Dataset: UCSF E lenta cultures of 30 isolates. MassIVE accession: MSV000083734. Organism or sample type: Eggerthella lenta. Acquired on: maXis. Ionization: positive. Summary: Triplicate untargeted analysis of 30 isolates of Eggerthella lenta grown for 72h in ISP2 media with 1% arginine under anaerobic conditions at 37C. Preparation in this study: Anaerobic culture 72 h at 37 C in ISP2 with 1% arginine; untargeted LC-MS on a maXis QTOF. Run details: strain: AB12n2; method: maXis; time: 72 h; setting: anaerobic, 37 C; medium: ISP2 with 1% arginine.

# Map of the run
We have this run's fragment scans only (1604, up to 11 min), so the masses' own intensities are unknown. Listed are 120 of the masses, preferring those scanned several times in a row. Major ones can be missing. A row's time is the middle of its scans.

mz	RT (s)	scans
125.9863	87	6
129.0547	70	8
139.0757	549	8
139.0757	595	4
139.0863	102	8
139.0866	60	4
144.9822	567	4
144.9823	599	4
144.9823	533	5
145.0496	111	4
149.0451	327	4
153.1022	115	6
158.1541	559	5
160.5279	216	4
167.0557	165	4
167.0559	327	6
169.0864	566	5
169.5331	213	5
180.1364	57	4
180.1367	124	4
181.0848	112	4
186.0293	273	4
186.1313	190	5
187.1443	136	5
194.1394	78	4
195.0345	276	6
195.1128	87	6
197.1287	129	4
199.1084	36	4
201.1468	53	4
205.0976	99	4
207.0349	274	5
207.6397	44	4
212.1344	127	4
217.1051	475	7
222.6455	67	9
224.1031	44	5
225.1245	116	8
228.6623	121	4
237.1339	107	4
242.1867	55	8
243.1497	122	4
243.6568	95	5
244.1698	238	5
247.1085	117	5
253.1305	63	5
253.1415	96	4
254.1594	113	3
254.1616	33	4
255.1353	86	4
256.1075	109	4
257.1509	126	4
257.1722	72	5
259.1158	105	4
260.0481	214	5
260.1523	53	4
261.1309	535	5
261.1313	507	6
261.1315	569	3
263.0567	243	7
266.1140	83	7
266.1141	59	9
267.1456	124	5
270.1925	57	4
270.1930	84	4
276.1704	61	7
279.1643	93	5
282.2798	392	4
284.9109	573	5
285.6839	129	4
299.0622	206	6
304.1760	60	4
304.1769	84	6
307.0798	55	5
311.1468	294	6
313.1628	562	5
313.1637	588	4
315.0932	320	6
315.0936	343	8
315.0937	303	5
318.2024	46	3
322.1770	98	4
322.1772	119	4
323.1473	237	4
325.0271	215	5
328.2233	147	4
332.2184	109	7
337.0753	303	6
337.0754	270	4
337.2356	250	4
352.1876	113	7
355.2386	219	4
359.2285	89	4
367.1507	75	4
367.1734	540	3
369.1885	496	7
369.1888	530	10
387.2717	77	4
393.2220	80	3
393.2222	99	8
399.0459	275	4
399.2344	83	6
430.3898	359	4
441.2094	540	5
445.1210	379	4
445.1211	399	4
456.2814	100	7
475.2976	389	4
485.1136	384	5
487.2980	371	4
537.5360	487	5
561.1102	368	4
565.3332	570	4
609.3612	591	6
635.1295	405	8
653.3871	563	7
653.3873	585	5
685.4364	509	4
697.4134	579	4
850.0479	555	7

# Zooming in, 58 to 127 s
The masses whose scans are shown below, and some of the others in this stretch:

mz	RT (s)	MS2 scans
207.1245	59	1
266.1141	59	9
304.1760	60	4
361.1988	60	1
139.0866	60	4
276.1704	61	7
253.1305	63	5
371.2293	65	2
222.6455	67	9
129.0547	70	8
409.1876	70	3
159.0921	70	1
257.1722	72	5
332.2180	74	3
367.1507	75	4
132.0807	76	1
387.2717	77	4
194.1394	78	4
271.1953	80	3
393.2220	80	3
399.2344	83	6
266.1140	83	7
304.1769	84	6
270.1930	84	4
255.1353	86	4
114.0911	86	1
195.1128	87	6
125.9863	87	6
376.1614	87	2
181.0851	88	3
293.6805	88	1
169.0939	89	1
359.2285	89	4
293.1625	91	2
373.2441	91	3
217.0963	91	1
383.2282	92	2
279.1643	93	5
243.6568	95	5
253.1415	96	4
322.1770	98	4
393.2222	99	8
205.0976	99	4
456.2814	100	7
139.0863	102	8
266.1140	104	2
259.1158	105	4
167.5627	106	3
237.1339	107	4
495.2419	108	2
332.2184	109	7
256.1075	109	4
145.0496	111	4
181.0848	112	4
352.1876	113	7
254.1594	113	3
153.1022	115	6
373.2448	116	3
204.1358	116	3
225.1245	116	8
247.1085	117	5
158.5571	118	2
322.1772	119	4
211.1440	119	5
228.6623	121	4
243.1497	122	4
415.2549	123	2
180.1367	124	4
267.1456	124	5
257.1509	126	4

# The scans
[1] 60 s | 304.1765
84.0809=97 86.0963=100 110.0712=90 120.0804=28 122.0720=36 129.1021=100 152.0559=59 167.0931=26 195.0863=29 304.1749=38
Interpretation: Fragments with one fitting formula: 120.0804 C8H10N+, 110.0712 C5H8N3+, 86.0963 C5H12N+, 84.0809 C5H10N+.

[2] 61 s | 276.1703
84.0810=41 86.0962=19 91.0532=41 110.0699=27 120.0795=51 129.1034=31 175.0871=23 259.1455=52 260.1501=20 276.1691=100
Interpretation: Fragments with one fitting formula: 129.1034 C6H13N2O+, 86.0962 C5H12N+, 84.0810 C5H10N+.

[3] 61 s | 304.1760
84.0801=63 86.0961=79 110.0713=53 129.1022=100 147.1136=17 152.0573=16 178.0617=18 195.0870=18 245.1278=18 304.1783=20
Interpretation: Best ion formula, uncertain: C14H26NO6+. The call may need more than this one scan.

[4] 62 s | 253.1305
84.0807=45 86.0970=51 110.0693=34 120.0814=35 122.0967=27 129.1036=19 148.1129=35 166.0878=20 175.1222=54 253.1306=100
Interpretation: Best ion formula, uncertain: C11H17N4O3+. This scan alone may not settle the call.

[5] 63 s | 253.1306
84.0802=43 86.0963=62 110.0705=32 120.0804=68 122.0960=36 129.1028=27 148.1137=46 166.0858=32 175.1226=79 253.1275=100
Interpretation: Ranked ion formulas (unconfirmed): C11H17N4O3+ 0.65. If right, neutral C11H16N4O3, [M+H]+. If C11H17N4O3+: fragments: 166.0858 C9H12NO2+, 129.1028 C6H13N2O+, 122.0960 C8H12N+, 120.0804 C8H10N+, 110.0705 C5H8N3+, 86.0963 C5H12N+, 84.0802 C5H10N+.

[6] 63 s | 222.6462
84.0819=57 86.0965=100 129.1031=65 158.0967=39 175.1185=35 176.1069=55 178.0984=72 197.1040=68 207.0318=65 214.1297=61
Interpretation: Not annotated.

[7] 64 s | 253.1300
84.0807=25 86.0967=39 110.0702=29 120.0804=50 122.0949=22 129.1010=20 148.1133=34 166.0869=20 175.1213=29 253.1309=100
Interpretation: Best ion formula, uncertain: C11H17N4O3+. This scan alone may not settle the call.

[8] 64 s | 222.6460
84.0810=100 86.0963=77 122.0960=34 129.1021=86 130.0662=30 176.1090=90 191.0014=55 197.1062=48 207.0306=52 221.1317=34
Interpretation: No confident match or formula.

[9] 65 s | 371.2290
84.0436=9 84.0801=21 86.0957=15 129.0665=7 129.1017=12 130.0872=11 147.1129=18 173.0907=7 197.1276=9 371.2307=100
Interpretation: Composition C17H31N4O5+; not identified further. This scan alone may not settle the call. Estimated probability 0.92.
Peak formulas, by exact mass: m/z 197.1276 C10H17N2O2+ loss of C7H14N2O3; m/z 147.1129 C6H15N2O2+; m/z 130.0872 C6H12NO2+; m/z 129.1017 C6H13N2O+; m/z 129.0665 C5H9N2O2+; m/z 86.0957 C5H12N+; m/z 84.0801 C5H10N+; m/z 84.0436 C4H6NO+

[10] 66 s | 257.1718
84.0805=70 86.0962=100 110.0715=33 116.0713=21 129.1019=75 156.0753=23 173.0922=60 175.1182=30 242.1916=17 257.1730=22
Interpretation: Fragments with one fitting formula: 86.0962 C5H12N+, 84.0805 C5H10N+.

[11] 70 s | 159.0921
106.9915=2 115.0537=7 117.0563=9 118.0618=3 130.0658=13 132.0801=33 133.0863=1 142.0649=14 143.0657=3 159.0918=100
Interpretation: Composition C10H11N2+; not identified further. This scan alone may not settle the call. Estimated probability 0.98.
Ranked candidates: 0.17 1,2,3,4-tetrahydropyrrolo[2,3-b]indole, c1ccc2c3c([nH]c2c1)NCC3 as [M+H]+; 0.03 2-amino-1-(1H-indol-3-yl)ethanol, NCC(O)c1c[nH]c2ccccc12 as [M+H-H2O]+; 0.80 not listed
Peak formulas, by exact mass: m/z 159.0918 C10H11N2+ precursor; m/z 142.0649 C10H8N+ loss of NH3; m/z 132.0801 C9H10N+ loss of HCN; m/z 130.0658 C9H8N+ loss of CH3N; m/z 115.0537 C9H7+ loss of CH4N2

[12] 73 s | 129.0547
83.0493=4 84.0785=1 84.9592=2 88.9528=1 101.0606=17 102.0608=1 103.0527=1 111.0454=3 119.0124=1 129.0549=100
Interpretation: Composition C6H9O3+; not identified further. This scan alone may not settle the call. Estimated probability 0.98.
Ranked candidates for C6H8O3 [M+H]+: 0.05 3,6-dimethyl-1,4-dioxin-2-one, CC1=COC(C)C(=O)O1; 0.03 [(E)-4-oxopent-2-en-3-yl] formate, CC=C(OC=O)C(C)=O; 0.03 Furaneol, CC1=C(O)C(=O)C(C)O1; 0.89 not listed
Peak formulas, by exact mass: m/z 129.0549 C6H9O3+ precursor; m/z 101.0606 C5H9O2+ loss of CO; m/z 83.0493 C5H7O+ loss of CH2O2

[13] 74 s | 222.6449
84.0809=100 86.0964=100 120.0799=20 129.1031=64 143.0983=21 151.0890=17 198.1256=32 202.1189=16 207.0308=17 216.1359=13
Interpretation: No confident match or formula.

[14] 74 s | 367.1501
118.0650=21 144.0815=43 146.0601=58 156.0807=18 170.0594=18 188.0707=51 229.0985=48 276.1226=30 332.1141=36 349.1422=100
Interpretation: [M+H]+ of C17H22N2O7; probably 1-beta-D-Glucopyranosyl-L-tryptophan, NC(Cc1cn(C2OC(CO)C(O)C(O)C2O)c2ccccc12)C(=O)O or a near isomer. Estimated probability 0.73.
Ranked candidates for C17H22N2O7 [M+H]+: 0.10 1-beta-D-Glucopyranosyl-L-tryptophan, NC(Cc1cn(C2OC(CO)C(O)C(O)C2O)c2ccccc12)C(=O)O; 0.10 Tryptophan 2-C-mannoside, NC(Cc1c(C2OC(CO)C(O)C(O)C2O)[nH]c2ccccc12)C(=O)O; 0.80 not listed
Peak formulas, by exact mass: m/z 349.1422 C17H21N2O6+ loss of H2O; m/z 332.1141 C17H18NO6+ loss of H2O + NH3; m/z 276.1226 C15H18NO4+ loss of C2H5NO3; m/z 229.0985 C13H13N2O2+ loss of C4H10O5; m/z 188.0707 C11H10NO2+ loss of C6H13NO5; m/z 170.0594 C11H8NO+ loss of C6H15NO6; m/z 156.0807 C11H10N+; m/z 146.0601 C9H8NO+; m/z 144.0815 C10H10N+; m/z 118.0650 C8H8N+

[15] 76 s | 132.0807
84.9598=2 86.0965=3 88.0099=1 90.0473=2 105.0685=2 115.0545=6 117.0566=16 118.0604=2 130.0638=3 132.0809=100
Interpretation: Composition C9H10N+; not identified further. This scan alone may not settle the call. Estimated probability 0.98.
Peak formulas, by exact mass: m/z 132.0809 C9H10N+ precursor; m/z 117.0566 C8H7N+•; m/z 115.0545 C9H7+ loss of NH3

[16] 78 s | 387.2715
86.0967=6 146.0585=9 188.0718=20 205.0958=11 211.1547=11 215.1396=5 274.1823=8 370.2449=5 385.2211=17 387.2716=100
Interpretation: Likely formula C17H34N6O4 ([M+H]+, ion C17H35N6O4+). This scan alone may not settle the call. Estimated probability 0.84.
Peak formulas, by exact mass: m/z 387.2716 C17H35N6O4+ precursor; m/z 370.2449 C17H32N5O4+ loss of NH3; m/z 215.1396 C10H19N2O3+ loss of C7H16N4O; m/z 211.1547 C10H19N4O+ loss of C7H16N2O3; m/z 205.0958 C9H11N5O+•; m/z 188.0718 C11H10NO2+; m/z 86.0967 C5H12N+

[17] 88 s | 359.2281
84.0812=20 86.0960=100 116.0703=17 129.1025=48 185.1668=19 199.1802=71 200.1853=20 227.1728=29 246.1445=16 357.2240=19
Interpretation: Likely formula C16H30N4O5 ([M+H]+, ion C16H31N4O5+). Estimated probability 0.93. Likely class: Polypeptides. This scan alone may not settle the call.
Ranked candidates for C16H30N4O5 [M+H]+: 0.05 Ile-Leu-Asn, CCC(C)C(N)C(=O)NC(CC(C)C)C(=O)NC(CC(N)=O)C(=O)O; 0.04 Leu-Ile-Asn, CCC(C)C(NC(=O)C(N)CC(C)C)C(=O)NC(CC(N)=O)C(=O)O; 0.04 Leu-Leu-Asn, CC(C)CC(N)C(=O)NC(CC(C)C)C(=O)NC(CC(N)=O)C(=O)O; 0.03 Ile-Ile-Asn, CCC(C)C(N)C(=O)NC(C(=O)NC(CC(N)=O)C(=O)O)C(C)CC; 0.84 not listed
Peak formulas, by exact mass: m/z 246.1445 C10H20N3O4+ loss of C6H11NO; m/z 199.1802 C11H23N2O+ loss of C5H8N2O4; m/z 129.1025 C6H13N2O+; m/z 116.0703 C5H10NO2+; m/z 86.0960 C5H12N+; m/z 84.0812 C5H10N+

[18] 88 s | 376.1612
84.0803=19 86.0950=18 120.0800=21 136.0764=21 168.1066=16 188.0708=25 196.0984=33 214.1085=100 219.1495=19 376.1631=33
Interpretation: Best ion formula, uncertain: C16H26NO9+. Estimated probability 0.58.
Peak formulas, by exact mass: m/z 376.1631 C16H26NO9+ precursor; m/z 214.1085 C10H16NO4+ loss of C6H10O5; m/z 196.0984 C10H14NO3+ loss of C6H12O6; m/z 188.0708 C11H10NO2+; m/z 136.0764 C8H10NO+; m/z 120.0800 C8H10N+; m/z 84.0803 C5H10N+

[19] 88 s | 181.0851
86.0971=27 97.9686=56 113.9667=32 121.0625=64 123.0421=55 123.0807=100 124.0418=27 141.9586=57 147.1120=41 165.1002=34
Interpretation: No confident match or formula.

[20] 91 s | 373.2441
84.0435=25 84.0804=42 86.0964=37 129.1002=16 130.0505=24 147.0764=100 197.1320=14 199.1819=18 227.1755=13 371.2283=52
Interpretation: Likely formula C17H32N4O5 ([M+H]+, ion C17H33N4O5+). Estimated probability 0.95.
Peak formulas, by exact mass: m/z 227.1755 C12H23N2O2+ loss of C5H10N2O3; m/z 199.1819 C11H23N2O+ loss of C6H10N2O4; m/z 197.1320 C15H17+; m/z 147.0764 C5H11N2O3+; m/z 130.0505 C5H8NO3+; m/z 86.0964 C5H12N+; m/z 84.0804 C5H10N+

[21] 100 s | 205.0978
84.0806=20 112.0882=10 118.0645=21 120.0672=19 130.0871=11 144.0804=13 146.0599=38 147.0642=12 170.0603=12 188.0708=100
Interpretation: Likely formula C11H12N2O2 ([M+H]+, ion C11H13N2O2+). Estimated probability 0.85.
Ranked candidates for C11H12N2O2 [M+H]+: 0.25 Tryptophan, NC(Cc1c[nH]c2ccccc12)C(=O)O; 0.75 not listed
Peak formulas, by exact mass: m/z 188.0708 C11H10NO2+ loss of NH3; m/z 170.0603 C11H8NO+ loss of H2O + NH3; m/z 146.0599 C9H8NO+ loss of C2H5NO; m/z 144.0804 C10H10N+ loss of CH3NO2; m/z 118.0645 C8H8N+ loss of C3H5NO2; m/z 84.0806 C5H10N+ loss of C6H3NO2

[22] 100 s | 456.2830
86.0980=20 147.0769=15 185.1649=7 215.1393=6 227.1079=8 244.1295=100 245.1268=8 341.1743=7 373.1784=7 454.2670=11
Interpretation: Likely formula C21H37N5O6 ([M+H]+, ion C21H38N5O6+). Estimated probability 0.92.
Peak formulas, by exact mass: m/z 244.1295 C10H18N3O4+; m/z 227.1079 C15H15O2+; m/z 215.1393 C10H19N2O3+; m/z 185.1649 C10H21N2O+; m/z 147.0769 C5H11N2O3+

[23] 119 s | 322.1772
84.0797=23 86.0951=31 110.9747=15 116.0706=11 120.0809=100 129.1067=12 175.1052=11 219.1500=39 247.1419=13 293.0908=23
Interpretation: Likely formula C16H23N3O4 ([M+H]+, ion C16H24N3O4+).

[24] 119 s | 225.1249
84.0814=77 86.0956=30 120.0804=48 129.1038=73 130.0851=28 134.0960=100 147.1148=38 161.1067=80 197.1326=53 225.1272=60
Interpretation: Fragments with one fitting formula: 134.0960 C9H12N+, 120.0804 C8H10N+, 86.0956 C5H12N+, 84.0814 C5H10N+. Ranked ion formulas (unconfirmed): C11H17N2O3+ 0.43.

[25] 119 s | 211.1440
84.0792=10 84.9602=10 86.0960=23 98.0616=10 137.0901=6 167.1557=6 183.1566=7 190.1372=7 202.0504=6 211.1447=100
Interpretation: Best ion formula, uncertain: C11H19N2O2+.

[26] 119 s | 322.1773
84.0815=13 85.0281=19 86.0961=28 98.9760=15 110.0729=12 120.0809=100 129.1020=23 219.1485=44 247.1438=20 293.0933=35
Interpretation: Likely formula C16H23N3O4 ([M+H]+, ion C16H24N3O4+). Estimated probability 0.85.
Ranked candidates for C16H23N3O4 [M+H]+: 0.20 Phe-Val-Gly, CC(C)C(NC(=O)C(N)Cc1ccccc1)C(=O)NCC(=O)O; 0.06 Phe-Gly-Val, CC(C)C(NC(=O)CNC(=O)C(N)Cc1ccccc1)C(=O)O; 0.03 Val-Phe-Gly, CC(C)C(N)C(=O)NC(Cc1ccccc1)C(=O)NCC(=O)O; 0.71 not listed
Peak formulas, by exact mass: m/z 247.1438 C14H19N2O2+ loss of C2H5NO2; m/z 219.1485 C13H19N2O+ loss of C3H5NO3; m/z 129.1020 C6H13N2O+ loss of C10H11NO3; m/z 120.0809 C8H10N+; m/z 86.0961 C5H12N+; m/z 85.0281 C4H5O2+; m/z 84.0815 C5H10N+

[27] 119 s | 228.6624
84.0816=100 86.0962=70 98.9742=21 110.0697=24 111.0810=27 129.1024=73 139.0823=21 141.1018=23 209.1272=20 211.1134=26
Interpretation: Unknown.

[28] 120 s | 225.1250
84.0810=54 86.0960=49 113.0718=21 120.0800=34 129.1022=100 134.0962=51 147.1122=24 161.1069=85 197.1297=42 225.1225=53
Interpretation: Likely formula C11H16N2O3 ([M+H]+, ion C11H17N2O3+). Estimated probability 0.72.
Peak formulas, by exact mass: m/z 225.1225 C11H17N2O3+ precursor; m/z 197.1297 C10H17N2O2+ loss of CO; m/z 161.1069 C10H13N2+ loss of CH2O2 + H2O; m/z 134.0962 C9H12N+ loss of C2H5NO3; m/z 129.1022 C6H13N2O+ loss of C5H4O2; m/z 120.0800 C8H10N+ loss of C3H7NO3; m/z 113.0718 C5H9N2O+ loss of C6H8O2; m/z 86.0960 C5H12N+ loss of C6H5NO3; m/z 84.0810 C5H10N+ loss of C6H7NO3

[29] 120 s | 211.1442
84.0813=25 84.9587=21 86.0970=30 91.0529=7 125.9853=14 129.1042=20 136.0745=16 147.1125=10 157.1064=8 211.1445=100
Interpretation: Best ion formula, uncertain: C11H19N2O2+.

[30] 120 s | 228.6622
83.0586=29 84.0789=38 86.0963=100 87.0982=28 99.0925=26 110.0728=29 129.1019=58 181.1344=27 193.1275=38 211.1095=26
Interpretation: Unknown.

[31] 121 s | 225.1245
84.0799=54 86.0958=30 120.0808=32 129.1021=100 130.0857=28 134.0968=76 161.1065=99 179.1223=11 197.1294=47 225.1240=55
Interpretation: Likely formula C11H16N2O3 ([M+H]+, ion C11H17N2O3+). Estimated probability 0.72.
Peak formulas, by exact mass: m/z 225.1240 C11H17N2O3+ precursor; m/z 197.1294 C10H17N2O2+ loss of CO; m/z 134.0968 C9H12N+ loss of C2H5NO3; m/z 130.0857 C6H12NO2+ loss of C5H5NO; m/z 129.1021 C6H13N2O+ loss of C5H4O2; m/z 120.0808 C8H10N+ loss of C3H7NO3; m/z 86.0958 C5H12N+ loss of C6H5NO3; m/z 84.0799 C5H10N+ loss of C6H7NO3

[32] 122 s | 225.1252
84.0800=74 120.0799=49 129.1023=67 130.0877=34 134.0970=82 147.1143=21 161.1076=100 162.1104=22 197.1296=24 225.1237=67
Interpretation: Likely formula C11H16N2O3 ([M+H]+, ion C11H17N2O3+). Estimated probability 0.72.
Peak formulas, by exact mass: m/z 225.1237 C11H17N2O3+ precursor; m/z 197.1296 C10H17N2O2+ loss of CO; m/z 161.1076 C10H13N2+ loss of CH2O2 + H2O; m/z 134.0970 C9H12N+ loss of C2H5NO3; m/z 129.1023 C6H13N2O+ loss of C5H4O2; m/z 84.0800 C5H10N+ loss of C6H7NO3

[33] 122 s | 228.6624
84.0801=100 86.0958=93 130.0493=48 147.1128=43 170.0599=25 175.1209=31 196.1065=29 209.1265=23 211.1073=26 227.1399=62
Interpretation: Unknown.

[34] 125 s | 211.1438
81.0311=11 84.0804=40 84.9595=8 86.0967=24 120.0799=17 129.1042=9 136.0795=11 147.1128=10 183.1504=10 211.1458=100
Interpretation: Best ion formula, uncertain: C11H19N2O2+.

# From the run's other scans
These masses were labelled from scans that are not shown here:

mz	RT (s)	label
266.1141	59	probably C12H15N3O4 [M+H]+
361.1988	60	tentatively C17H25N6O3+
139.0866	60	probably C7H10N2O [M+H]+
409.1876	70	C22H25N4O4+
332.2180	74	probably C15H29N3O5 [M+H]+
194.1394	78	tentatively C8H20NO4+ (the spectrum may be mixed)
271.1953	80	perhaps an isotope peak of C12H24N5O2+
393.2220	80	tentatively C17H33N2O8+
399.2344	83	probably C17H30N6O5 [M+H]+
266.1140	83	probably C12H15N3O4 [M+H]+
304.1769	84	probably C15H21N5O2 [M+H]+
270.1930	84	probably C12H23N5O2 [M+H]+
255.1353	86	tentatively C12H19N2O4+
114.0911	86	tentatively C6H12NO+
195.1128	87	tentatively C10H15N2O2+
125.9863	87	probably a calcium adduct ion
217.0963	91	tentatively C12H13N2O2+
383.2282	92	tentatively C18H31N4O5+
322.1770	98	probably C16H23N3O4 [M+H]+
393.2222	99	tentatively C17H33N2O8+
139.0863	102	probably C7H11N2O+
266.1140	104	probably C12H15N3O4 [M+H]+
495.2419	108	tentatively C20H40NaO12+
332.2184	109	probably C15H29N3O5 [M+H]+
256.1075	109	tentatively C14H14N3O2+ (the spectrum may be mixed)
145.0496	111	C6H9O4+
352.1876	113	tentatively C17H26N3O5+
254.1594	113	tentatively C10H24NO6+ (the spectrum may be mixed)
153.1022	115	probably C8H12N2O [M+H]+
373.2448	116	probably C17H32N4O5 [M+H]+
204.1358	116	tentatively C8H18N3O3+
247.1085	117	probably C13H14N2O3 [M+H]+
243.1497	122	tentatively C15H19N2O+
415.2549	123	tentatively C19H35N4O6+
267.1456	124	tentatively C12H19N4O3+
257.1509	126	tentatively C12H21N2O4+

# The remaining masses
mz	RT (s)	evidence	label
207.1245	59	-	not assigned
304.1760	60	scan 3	tentatively C14H26NO6+
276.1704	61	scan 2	not assigned
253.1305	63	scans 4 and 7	tentatively C11H17N4O3+
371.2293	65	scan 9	probably C17H31N4O5+
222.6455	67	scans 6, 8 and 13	not assigned
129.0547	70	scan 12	probably C6H9O3+
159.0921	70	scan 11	probably C10H11N2+
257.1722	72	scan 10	not assigned
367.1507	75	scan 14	likely 1-beta-D-Glucopyranosyl-L-tryptophan or an isomer, C17H22N2O7 [M+H]+
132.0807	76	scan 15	probably C9H10N+
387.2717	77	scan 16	probably C17H34N6O4 [M+H]+
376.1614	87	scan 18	tentatively C16H26NO9+
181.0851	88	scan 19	not assigned
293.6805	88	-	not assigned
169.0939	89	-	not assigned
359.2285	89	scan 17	probably C16H30N4O5 [M+H]+
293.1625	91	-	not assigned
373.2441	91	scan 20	probably C17H32N4O5 [M+H]+
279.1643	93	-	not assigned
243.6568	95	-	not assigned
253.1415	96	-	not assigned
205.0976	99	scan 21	probably C11H12N2O2 [M+H]+
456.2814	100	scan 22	probably C21H37N5O6 [M+H]+
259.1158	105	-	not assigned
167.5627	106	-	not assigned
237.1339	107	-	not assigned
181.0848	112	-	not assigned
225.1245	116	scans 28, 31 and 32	probably C11H16N2O3 [M+H]+
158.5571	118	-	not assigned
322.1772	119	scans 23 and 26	probably C16H23N3O4 [M+H]+
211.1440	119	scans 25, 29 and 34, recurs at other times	tentatively C11H19N2O2+ (perhaps background, or a peak's tail)
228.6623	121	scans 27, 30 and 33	not assigned
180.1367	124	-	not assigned